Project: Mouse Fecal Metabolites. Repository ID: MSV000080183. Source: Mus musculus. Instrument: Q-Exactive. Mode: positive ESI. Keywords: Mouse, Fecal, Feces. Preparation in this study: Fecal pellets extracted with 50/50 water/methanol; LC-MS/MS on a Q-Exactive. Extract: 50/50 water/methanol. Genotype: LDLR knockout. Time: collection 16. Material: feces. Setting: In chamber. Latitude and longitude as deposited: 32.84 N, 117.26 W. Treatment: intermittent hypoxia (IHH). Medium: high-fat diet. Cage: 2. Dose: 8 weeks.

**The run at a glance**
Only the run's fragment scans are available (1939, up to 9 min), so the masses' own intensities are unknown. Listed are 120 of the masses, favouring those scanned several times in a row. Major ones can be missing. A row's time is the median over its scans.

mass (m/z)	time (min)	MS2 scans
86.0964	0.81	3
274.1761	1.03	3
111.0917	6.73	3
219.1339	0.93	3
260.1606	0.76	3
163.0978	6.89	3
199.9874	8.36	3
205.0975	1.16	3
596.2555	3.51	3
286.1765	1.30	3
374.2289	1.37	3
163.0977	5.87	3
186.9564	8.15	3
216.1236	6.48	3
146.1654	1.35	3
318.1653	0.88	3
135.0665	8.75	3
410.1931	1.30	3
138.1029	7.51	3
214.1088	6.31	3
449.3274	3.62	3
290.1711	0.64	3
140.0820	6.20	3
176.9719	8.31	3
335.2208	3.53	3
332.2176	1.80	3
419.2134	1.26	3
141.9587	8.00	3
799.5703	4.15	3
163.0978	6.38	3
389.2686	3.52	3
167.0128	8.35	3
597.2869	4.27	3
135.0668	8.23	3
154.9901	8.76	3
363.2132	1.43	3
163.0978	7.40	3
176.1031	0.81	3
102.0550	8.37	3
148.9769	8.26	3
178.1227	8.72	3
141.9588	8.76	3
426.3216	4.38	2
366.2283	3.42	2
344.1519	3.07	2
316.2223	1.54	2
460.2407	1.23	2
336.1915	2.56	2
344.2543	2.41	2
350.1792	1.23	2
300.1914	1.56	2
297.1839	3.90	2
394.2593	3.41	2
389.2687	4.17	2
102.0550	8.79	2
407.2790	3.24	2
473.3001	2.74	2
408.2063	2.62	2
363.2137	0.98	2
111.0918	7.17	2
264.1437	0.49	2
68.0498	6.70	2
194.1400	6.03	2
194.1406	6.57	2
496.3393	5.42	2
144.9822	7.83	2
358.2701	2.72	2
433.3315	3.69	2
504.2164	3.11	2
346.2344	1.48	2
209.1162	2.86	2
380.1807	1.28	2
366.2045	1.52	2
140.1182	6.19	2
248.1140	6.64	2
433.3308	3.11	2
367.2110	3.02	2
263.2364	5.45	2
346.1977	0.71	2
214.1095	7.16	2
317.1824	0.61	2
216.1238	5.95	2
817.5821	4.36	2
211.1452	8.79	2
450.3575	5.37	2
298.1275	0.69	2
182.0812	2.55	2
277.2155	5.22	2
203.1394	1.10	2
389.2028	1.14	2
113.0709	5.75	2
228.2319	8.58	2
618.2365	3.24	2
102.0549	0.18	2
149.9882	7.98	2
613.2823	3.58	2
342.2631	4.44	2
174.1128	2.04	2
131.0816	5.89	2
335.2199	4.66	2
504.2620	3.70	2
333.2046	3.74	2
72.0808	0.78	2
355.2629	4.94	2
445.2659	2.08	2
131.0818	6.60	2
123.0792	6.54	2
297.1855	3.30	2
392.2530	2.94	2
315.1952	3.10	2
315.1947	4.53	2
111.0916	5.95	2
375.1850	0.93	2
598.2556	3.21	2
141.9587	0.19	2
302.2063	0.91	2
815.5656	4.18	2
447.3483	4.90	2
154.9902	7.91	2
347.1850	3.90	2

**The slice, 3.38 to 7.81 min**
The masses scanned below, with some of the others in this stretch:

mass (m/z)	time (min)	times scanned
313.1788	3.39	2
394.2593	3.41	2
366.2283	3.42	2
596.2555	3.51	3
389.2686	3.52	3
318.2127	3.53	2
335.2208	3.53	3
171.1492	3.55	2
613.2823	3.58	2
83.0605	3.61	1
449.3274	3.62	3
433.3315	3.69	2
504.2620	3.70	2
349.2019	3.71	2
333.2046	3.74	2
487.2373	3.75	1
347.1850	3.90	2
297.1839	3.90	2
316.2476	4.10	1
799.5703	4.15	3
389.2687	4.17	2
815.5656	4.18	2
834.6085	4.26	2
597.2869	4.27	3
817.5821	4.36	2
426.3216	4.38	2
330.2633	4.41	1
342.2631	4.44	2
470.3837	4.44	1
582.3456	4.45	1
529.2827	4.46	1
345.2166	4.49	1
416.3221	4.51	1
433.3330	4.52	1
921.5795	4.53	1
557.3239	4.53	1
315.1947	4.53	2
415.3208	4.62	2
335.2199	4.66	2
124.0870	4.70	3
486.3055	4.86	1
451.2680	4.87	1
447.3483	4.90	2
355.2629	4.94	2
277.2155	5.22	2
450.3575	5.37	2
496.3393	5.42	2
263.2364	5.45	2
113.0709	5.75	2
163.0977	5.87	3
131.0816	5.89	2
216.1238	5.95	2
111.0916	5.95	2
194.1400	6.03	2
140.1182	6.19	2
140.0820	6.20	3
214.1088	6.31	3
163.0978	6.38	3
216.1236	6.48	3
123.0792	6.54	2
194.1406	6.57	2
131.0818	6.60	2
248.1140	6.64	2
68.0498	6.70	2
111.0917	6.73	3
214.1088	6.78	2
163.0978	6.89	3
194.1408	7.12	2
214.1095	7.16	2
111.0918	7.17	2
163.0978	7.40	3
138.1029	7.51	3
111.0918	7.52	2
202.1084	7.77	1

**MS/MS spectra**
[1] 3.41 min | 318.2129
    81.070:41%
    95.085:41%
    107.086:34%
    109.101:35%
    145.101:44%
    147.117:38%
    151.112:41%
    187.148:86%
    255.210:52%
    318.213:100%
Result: Ion formula probably C20H29O3+. What was isolated is the M+1 isotope of that ion.

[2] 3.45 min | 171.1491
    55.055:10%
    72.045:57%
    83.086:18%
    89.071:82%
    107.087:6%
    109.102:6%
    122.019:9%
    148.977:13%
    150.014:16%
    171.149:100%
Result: Tentatively 3-Cyclohexyl-1,1-dimethylurea, CN(C)C(=O)NC1CCCCC1 (C9H18N2O, [M+H]+).
Possible structures for C9H18N2O [M+H]+ (probability):
3-Cyclohexyl-1,1-dimethylurea, CN(C)C(=O)NC1CCCCC1 (0.61)
something else (0.39)
Peak assignments:
m/z 55.055 C4H7+
m/z 72.045 C3H6NO+
m/z 83.086 C6H11+
m/z 89.071 C3H9N2O+
m/z 107.087 C8H11+
m/z 109.102 C8H13+
m/z 171.149 C9H19N2O+ precursor

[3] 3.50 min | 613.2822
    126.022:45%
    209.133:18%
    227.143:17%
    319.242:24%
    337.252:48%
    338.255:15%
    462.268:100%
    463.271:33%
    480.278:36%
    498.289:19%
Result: [M+NH4]+ of C26H45NO10S2; a weak lead is 3-Sulfocholyltaurine, CC(CCC(=O)NCCS(=O)(=O)O)C1CCC2C3C(O)CC4CC(OS(=O)(=O)O)CCC4(C)C3CC(O)C12C or something close to it. Likely class: Steroids and steroid derivatives.
Possible structures for C26H45NO10S2 [M+NH4]+ (probability):
3-Sulfocholyltaurine, CC(CCC(=O)NCCS(=O)(=O)O)C1CCC2C3C(O)CC4CC(OS(=O)(=O)O)CCC4(C)C3CC(O)C12C (0.28)
CC(CCC(=O)NCCS(=O)(=O)O)C1CCC2C3C(OS(=O)(=O)O)CC4CC(O)CCC4(C)C3CC(O)C12C (0.14)
CC(CCC(=O)NCCS(=O)(=O)O)C1CCC2C3C(O)CC4CC(O)CCC4(C)C3CC(OS(=O)(=O)O)C12C (in silico) (0.03)
something else (0.55)
Peak assignments:
m/z 126.022 C2H8NO3S+
m/z 227.143 C16H19O+
m/z 498.289 C23H48NO6S2+

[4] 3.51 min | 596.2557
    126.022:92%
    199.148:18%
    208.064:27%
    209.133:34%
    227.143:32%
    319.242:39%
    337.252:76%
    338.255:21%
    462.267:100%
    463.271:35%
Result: Comes out with scan 3, and together they fit one molecule, C26H45NO10S2, as [M+NH4]+ there and [M+H]+ here. [M+H]+ of C26H45NO10S2; a weak lead is 3-Sulfocholyltaurine, CC(CCC(=O)NCCS(=O)(=O)O)C1CCC2C3C(O)CC4CC(OS(=O)(=O)O)CCC4(C)C3CC(O)C12C or something close to it. Likely class: Steroids and steroid derivatives.
Possible structures for C26H45NO10S2 [M+H]+ (probability):
3-Sulfocholyltaurine, CC(CCC(=O)NCCS(=O)(=O)O)C1CCC2C3C(O)CC4CC(OS(=O)(=O)O)CCC4(C)C3CC(O)C12C (0.40)
CC(CCC(=O)NCCS(=O)(=O)O)C1CCC2C3C(OS(=O)(=O)O)CC4CC(O)CCC4(C)C3CC(O)C12C (0.13)
CC(CCC(=O)NCCS(=O)(=O)O)C1CCC2C3C(OS(=O)(=O)O)C(O)C4CC(O)CCC4(C)C3CCC12C (0.06)
something else (0.41)
Peak assignments:
m/z 126.022 C2H8NO3S+
m/z 199.148 C15H19+
m/z 208.064 C7H14NO4S+
m/z 209.133 C16H17+
m/z 227.143 C16H19O+
m/z 319.242 C24H31+
m/z 337.252 C24H33O+

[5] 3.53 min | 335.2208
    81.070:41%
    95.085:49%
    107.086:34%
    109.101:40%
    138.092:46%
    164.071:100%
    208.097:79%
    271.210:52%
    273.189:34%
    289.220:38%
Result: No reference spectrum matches. No formula scored well. Fragments with one fitting formula: 109.101 C8H13+, 107.086 C8H11+, 95.085 C7H11+, 81.070 C6H9+.

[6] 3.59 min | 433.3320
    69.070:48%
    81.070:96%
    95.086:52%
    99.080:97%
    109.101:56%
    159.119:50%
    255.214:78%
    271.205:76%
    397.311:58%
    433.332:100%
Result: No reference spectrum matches. No formula scored well. Precursor loses 2 H2O to 397.311. Fragments with one fitting formula: 109.101 C8H13+, 95.086 C7H11+, 81.070 C6H9+, 69.070 C5H9+.

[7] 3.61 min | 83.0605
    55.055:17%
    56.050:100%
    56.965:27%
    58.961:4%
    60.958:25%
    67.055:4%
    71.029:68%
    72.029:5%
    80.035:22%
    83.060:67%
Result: Ion formula C4H7N2+; adduct and structure open. This scan alone may not settle the call.

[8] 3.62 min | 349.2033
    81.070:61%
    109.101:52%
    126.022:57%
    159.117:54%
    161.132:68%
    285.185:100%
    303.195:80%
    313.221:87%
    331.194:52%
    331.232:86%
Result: Ion formula probably C20H29O5+.
Peak assignments:
m/z 81.070 C6H9+
m/z 109.101 C8H13+
m/z 159.117 C12H15+
m/z 161.132 C12H17+
m/z 285.185 C19H25O2+
m/z 303.195 C19H27O3+

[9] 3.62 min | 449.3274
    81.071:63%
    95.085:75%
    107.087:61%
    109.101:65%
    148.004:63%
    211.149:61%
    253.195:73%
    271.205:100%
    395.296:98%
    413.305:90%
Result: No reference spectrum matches. No formula scored well. Precursor loses 2 H2O to 413.305, 3 H2O to 395.296. Fragments with one fitting formula: 109.101 C8H13+, 107.087 C8H11+, 95.085 C7H11+, 81.071 C6H9+.

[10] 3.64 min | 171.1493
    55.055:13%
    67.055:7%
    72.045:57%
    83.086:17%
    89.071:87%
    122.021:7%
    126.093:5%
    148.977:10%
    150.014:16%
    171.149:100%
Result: Tentatively 3-Cyclohexyl-1,1-dimethylurea, CN(C)C(=O)NC1CCCCC1 (C9H18N2O, [M+H]+).
Possible structures for C9H18N2O [M+H]+ (probability):
3-Cyclohexyl-1,1-dimethylurea, CN(C)C(=O)NC1CCCCC1 (0.61)
something else (0.39)
Peak assignments:
m/z 55.055 C4H7+
m/z 67.055 C5H7+
m/z 72.045 C3H6NO+
m/z 83.086 C6H11+
m/z 89.071 C3H9N2O+
m/z 171.149 C9H19N2O+ precursor

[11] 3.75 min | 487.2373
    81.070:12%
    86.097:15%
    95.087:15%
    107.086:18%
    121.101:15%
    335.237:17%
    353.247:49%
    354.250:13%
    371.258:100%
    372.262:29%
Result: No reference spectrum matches. No formula scored well. Fragments with one fitting formula: 121.101 C9H13+, 107.086 C8H11+, 95.087 C7H11+, 86.097 C5H12N+, 81.070 C6H9+.

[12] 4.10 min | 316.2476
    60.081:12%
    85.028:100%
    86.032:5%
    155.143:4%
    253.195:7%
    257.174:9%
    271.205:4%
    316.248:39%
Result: CAR 10:0, C17H33NO4, [M+H]+ (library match).
Peak assignments:
m/z 60.081 C3H10N+
m/z 85.028 C4H5O2+
m/z 155.143 C10H19O+
m/z 257.174 C14H25O4+
m/z 316.248 C17H34NO4+ precursor

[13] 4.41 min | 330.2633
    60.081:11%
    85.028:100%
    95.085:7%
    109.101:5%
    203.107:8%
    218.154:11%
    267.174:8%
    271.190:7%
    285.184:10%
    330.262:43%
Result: acylcarnitine; CAR 11:0; C18H35NO4; [M+H]+.
Peak assignments:
m/z 60.081 C3H10N+
m/z 85.028 C4H5O2+
m/z 95.085 C7H11+
m/z 109.101 C8H13+
m/z 271.190 C15H27O4+
m/z 330.262 C18H36NO4+ precursor

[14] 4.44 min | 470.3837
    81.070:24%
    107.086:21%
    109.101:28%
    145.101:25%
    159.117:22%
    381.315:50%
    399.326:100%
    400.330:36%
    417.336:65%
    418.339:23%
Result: [M+NH4]+ of C27H48O5; a weak lead is Latimerol, CC(CCCC(CO)CO)C1CCC2C3C(O)CC4CC(O)CCC4(C)C3CC(O)C12C or something close to it.
Possible structures for C27H48O5 [M+NH4]+ (probability):
Latimerol, CC(CCCC(CO)CO)C1CCC2C3C(O)CC4CC(O)CCC4(C)C3CC(O)C12C (0.07)
5beta-Bufol, CC(CCCC(C)(O)CO)C1CCC2C3C(O)CC4CC(O)CCC4(C)C3CC(O)C12C (0.05)
something else (0.88)
Peak assignments:
m/z 81.070 C6H9+
m/z 107.086 C8H11+
m/z 109.101 C8H13+
m/z 145.101 C11H13+
m/z 159.117 C12H15+
m/z 381.315 C27H41O+
m/z 399.326 C27H43O2+
m/z 417.336 C27H45O3+

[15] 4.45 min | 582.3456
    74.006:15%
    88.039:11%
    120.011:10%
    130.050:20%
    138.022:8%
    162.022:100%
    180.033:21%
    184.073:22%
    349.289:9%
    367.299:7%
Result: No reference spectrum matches. Candidate ion formulas, none certain: C31H52NO7S+, score 0.35. Fragments with one fitting formula: 130.050 C5H8NO3+, 88.039 C3H6NO2+.

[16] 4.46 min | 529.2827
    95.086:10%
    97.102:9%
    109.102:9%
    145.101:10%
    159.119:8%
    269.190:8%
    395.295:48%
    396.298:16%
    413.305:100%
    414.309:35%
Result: Ion formula C27H45O8S+; adduct and structure open.

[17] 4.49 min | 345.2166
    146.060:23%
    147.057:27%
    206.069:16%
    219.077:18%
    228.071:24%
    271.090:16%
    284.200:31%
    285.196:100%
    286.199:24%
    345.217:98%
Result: Likely formula C20H28N2O3 ([M+H]+, ion C20H29N2O3+). This scan alone may not settle the call.
Peak assignments:
m/z 146.060 C9H8NO+
m/z 206.069 C10H10N2O3+•
m/z 219.077 C11H11N2O3+
m/z 284.200 C19H26NO+
m/z 285.196 C18H25N2O+
m/z 345.217 C20H29N2O3+ precursor

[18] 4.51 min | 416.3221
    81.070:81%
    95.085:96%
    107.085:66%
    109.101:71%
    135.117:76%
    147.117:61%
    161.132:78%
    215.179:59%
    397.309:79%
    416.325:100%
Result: Likely formula C27H46O5 ([M+H-2H2O]+, ion C27H43O3+). Likely class: Steroids and steroid derivatives. What was isolated is the M+1 isotope of that ion.

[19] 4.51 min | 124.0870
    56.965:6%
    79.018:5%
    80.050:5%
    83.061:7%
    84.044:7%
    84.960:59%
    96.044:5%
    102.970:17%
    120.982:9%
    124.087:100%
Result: Ion formula probably C6H10N3+.

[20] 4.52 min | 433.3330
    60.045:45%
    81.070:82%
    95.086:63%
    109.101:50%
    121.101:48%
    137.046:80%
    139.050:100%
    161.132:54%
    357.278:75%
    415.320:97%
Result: Ion formula probably C27H45O4+.
Peak assignments:
m/z 81.070 C6H9+
m/z 95.086 C7H11+
m/z 109.101 C8H13+
m/z 121.101 C9H13+
m/z 161.132 C12H17+
m/z 357.278 C24H37O2+
m/z 415.320 C27H43O3+

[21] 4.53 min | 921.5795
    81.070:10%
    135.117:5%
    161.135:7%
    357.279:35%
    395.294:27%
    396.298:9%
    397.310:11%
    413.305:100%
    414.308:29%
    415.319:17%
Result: Tentatively the lipid PI O-42:8 (C51H85O12P, [M+H]+).
Peak assignments:
m/z 81.070 C6H9+
m/z 135.117 C10H15+
m/z 357.279 C24H37O2+
m/z 415.319 C27H43O3+

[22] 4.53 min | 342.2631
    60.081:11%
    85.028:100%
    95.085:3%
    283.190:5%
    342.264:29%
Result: acylcarnitine; CAR 12:1; C19H35NO4; [M+H]+. The chain is known only by its carbons and double bonds.
Peak assignments:
m/z 60.081 C3H10N+
m/z 85.028 C4H5O2+
m/z 283.190 C16H27O4+
m/z 342.264 C19H36NO4+ precursor

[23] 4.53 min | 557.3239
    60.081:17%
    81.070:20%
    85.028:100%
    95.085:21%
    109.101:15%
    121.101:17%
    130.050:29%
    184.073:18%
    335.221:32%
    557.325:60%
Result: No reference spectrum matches. No formula scored well. Fragments with one fitting formula: 130.050 C5H8NO3+, 121.101 C9H13+, 109.101 C8H13+, 95.085 C7H11+, 85.028 C4H5O2+, 81.070 C6H9+, 60.081 C3H10N+.

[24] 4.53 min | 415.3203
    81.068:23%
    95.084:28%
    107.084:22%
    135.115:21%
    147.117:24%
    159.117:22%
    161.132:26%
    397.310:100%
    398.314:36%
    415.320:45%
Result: Likely formula C27H46O5 ([M+H-2H2O]+, ion C27H43O3+).
Possible structures for C27H46O5 [M+H-2H2O]+ (probability):
CC(CCCC(C)C1CC(O)C2C3C(O)CC4CC(O)CCC4(C)C3CCC12C)C(=O)O (0.09)
CC(CCCC(C)C1C(O)CC2C3C(O)CC4CC(O)CCC4(C)C3CCC21C)C(=O)O (0.05)
trihydroxycholestanoic acid, CC(CCCC(C)C1CCC2C3C(O)CC4CC(O)CCC4(C)C3CC(O)C12C)C(=O)O (0.05)
something else (0.81)
Peak assignments:
m/z 147.117 C11H15+
m/z 159.117 C12H15+
m/z 161.132 C12H17+
m/z 397.310 C27H41O2+
m/z 415.320 C27H43O3+ precursor

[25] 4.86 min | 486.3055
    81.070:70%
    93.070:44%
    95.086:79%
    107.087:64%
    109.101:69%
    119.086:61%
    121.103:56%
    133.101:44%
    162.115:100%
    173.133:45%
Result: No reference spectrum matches. No formula scored well. Fragments with one fitting formula: 173.133 C13H17+, 133.101 C10H13+, 119.086 C9H11+, 109.101 C8H13+, 107.087 C8H11+, 95.086 C7H11+, 93.070 C7H9+, 81.070 C6H9+.

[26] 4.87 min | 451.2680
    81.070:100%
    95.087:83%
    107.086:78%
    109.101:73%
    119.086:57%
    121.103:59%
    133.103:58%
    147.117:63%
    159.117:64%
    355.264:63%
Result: Ion formula probably C25H39O7+.
Peak assignments:
m/z 81.070 C6H9+
m/z 95.087 C7H11+
m/z 107.086 C8H11+
m/z 109.101 C8H13+
m/z 119.086 C9H11+
m/z 147.117 C11H15+
m/z 159.117 C12H15+
m/z 355.264 C24H35O2+

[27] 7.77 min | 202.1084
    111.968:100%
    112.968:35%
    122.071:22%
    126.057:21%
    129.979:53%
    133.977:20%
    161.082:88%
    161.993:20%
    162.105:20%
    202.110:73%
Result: Ion formula probably C10H12N5+. This scan alone may not settle the call. Much of the strong signal is not assigned to this ion.

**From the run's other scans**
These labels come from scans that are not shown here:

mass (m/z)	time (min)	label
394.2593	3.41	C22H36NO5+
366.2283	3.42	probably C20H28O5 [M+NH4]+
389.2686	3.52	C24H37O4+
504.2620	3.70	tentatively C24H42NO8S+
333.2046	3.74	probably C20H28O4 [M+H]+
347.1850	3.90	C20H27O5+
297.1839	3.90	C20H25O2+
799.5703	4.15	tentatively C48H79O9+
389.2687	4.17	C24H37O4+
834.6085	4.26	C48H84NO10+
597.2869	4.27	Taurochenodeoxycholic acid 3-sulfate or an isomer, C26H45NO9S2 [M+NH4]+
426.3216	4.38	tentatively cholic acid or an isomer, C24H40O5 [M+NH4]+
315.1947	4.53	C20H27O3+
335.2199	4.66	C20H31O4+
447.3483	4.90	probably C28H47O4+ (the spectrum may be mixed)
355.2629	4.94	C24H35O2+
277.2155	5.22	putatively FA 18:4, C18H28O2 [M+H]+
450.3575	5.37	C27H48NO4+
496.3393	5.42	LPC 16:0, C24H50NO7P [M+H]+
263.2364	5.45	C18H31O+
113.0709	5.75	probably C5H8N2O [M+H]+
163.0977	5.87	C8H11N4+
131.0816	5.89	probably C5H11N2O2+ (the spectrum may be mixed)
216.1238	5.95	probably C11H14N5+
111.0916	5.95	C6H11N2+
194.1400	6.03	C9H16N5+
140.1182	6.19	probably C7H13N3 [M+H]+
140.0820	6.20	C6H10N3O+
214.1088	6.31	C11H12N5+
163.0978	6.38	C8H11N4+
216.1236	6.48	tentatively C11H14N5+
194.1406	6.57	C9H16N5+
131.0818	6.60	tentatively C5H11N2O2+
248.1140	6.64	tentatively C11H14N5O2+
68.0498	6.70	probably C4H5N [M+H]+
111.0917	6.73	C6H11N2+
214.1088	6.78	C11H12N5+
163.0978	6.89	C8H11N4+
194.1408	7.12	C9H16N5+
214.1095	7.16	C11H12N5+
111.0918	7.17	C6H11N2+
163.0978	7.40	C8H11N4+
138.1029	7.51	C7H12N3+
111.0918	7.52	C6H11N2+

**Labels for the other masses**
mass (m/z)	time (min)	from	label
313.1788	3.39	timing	probably [M+H-2H2O]+ of the molecule that gives 366.2283 (C20H28O5)
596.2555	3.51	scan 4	tentatively 3-Sulfocholyltaurine or an isomer, C26H45NO10S2 [M+H]+
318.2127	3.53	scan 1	perhaps an isotope peak of C20H29O3+
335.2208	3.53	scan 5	unassigned
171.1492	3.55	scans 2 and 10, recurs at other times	tentatively 3-Cyclohexyl-1,1-dimethylurea, C9H18N2O [M+H]+ (perhaps background, or a peak's tail)
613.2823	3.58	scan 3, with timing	probably [M+NH4]+ of the molecule that gives 596.2555 (tentatively 3-Sulfocholyltaurine or an isomer)
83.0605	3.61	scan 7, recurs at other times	probably C4H7N2+ (perhaps background, or a peak's tail)
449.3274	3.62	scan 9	unassigned
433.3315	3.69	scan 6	unassigned
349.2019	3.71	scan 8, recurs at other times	tentatively C20H29O5+ (perhaps background, or a peak's tail)
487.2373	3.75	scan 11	unassigned
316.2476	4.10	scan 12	putatively CAR 10:0, C17H33NO4 [M+H]+
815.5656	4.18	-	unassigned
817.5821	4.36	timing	probably [2M+H]+ of the molecule that gives 426.3216 (tentatively cholic acid or an isomer)
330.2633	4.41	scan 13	CAR 11:0, C18H35NO4 [M+H]+
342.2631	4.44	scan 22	CAR 12:1, C19H35NO4 [M+H]+
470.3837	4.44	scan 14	tentatively Latimerol or an isomer, C27H48O5 [M+NH4]+
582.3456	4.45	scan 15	unassigned
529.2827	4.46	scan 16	probably C27H45O8S+
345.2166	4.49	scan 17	probably C20H28N2O3 [M+H]+
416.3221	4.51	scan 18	perhaps an isotope peak of C27H43O3+
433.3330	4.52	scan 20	tentatively C27H45O4+
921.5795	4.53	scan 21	tentatively PI O-42:8, C51H85O12P [M+H]+
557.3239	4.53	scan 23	unassigned
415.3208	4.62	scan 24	probably C27H46O5 [M+H-2H2O]+
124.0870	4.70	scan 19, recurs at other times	tentatively C6H10N3+ (perhaps background, or a peak's tail)
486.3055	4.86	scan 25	unassigned
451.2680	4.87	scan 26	tentatively C25H39O7+
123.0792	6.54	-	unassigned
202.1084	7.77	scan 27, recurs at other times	tentatively C10H12N5+ (the spectrum may be mixed) (perhaps background, or a peak's tail)

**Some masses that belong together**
- At 3.42 min, 2 masses probably come from one molecule, C20H28O5: 366.2283 [M+NH4]+ and 313.1788 [M+H-2H2O]+.
- At 3.51 min, 2 masses probably come from one molecule, tentatively 3-Sulfocholyltaurine or an isomer (C26H45NO10S2): 596.2555 [M+H]+ and 613.2823 [M+NH4]+.
- At 4.38 min, 2 masses probably come from one molecule, tentatively cholic acid or an isomer (C24H40O5): 426.3216 [M+NH4]+ and 817.5821 [2M+H]+.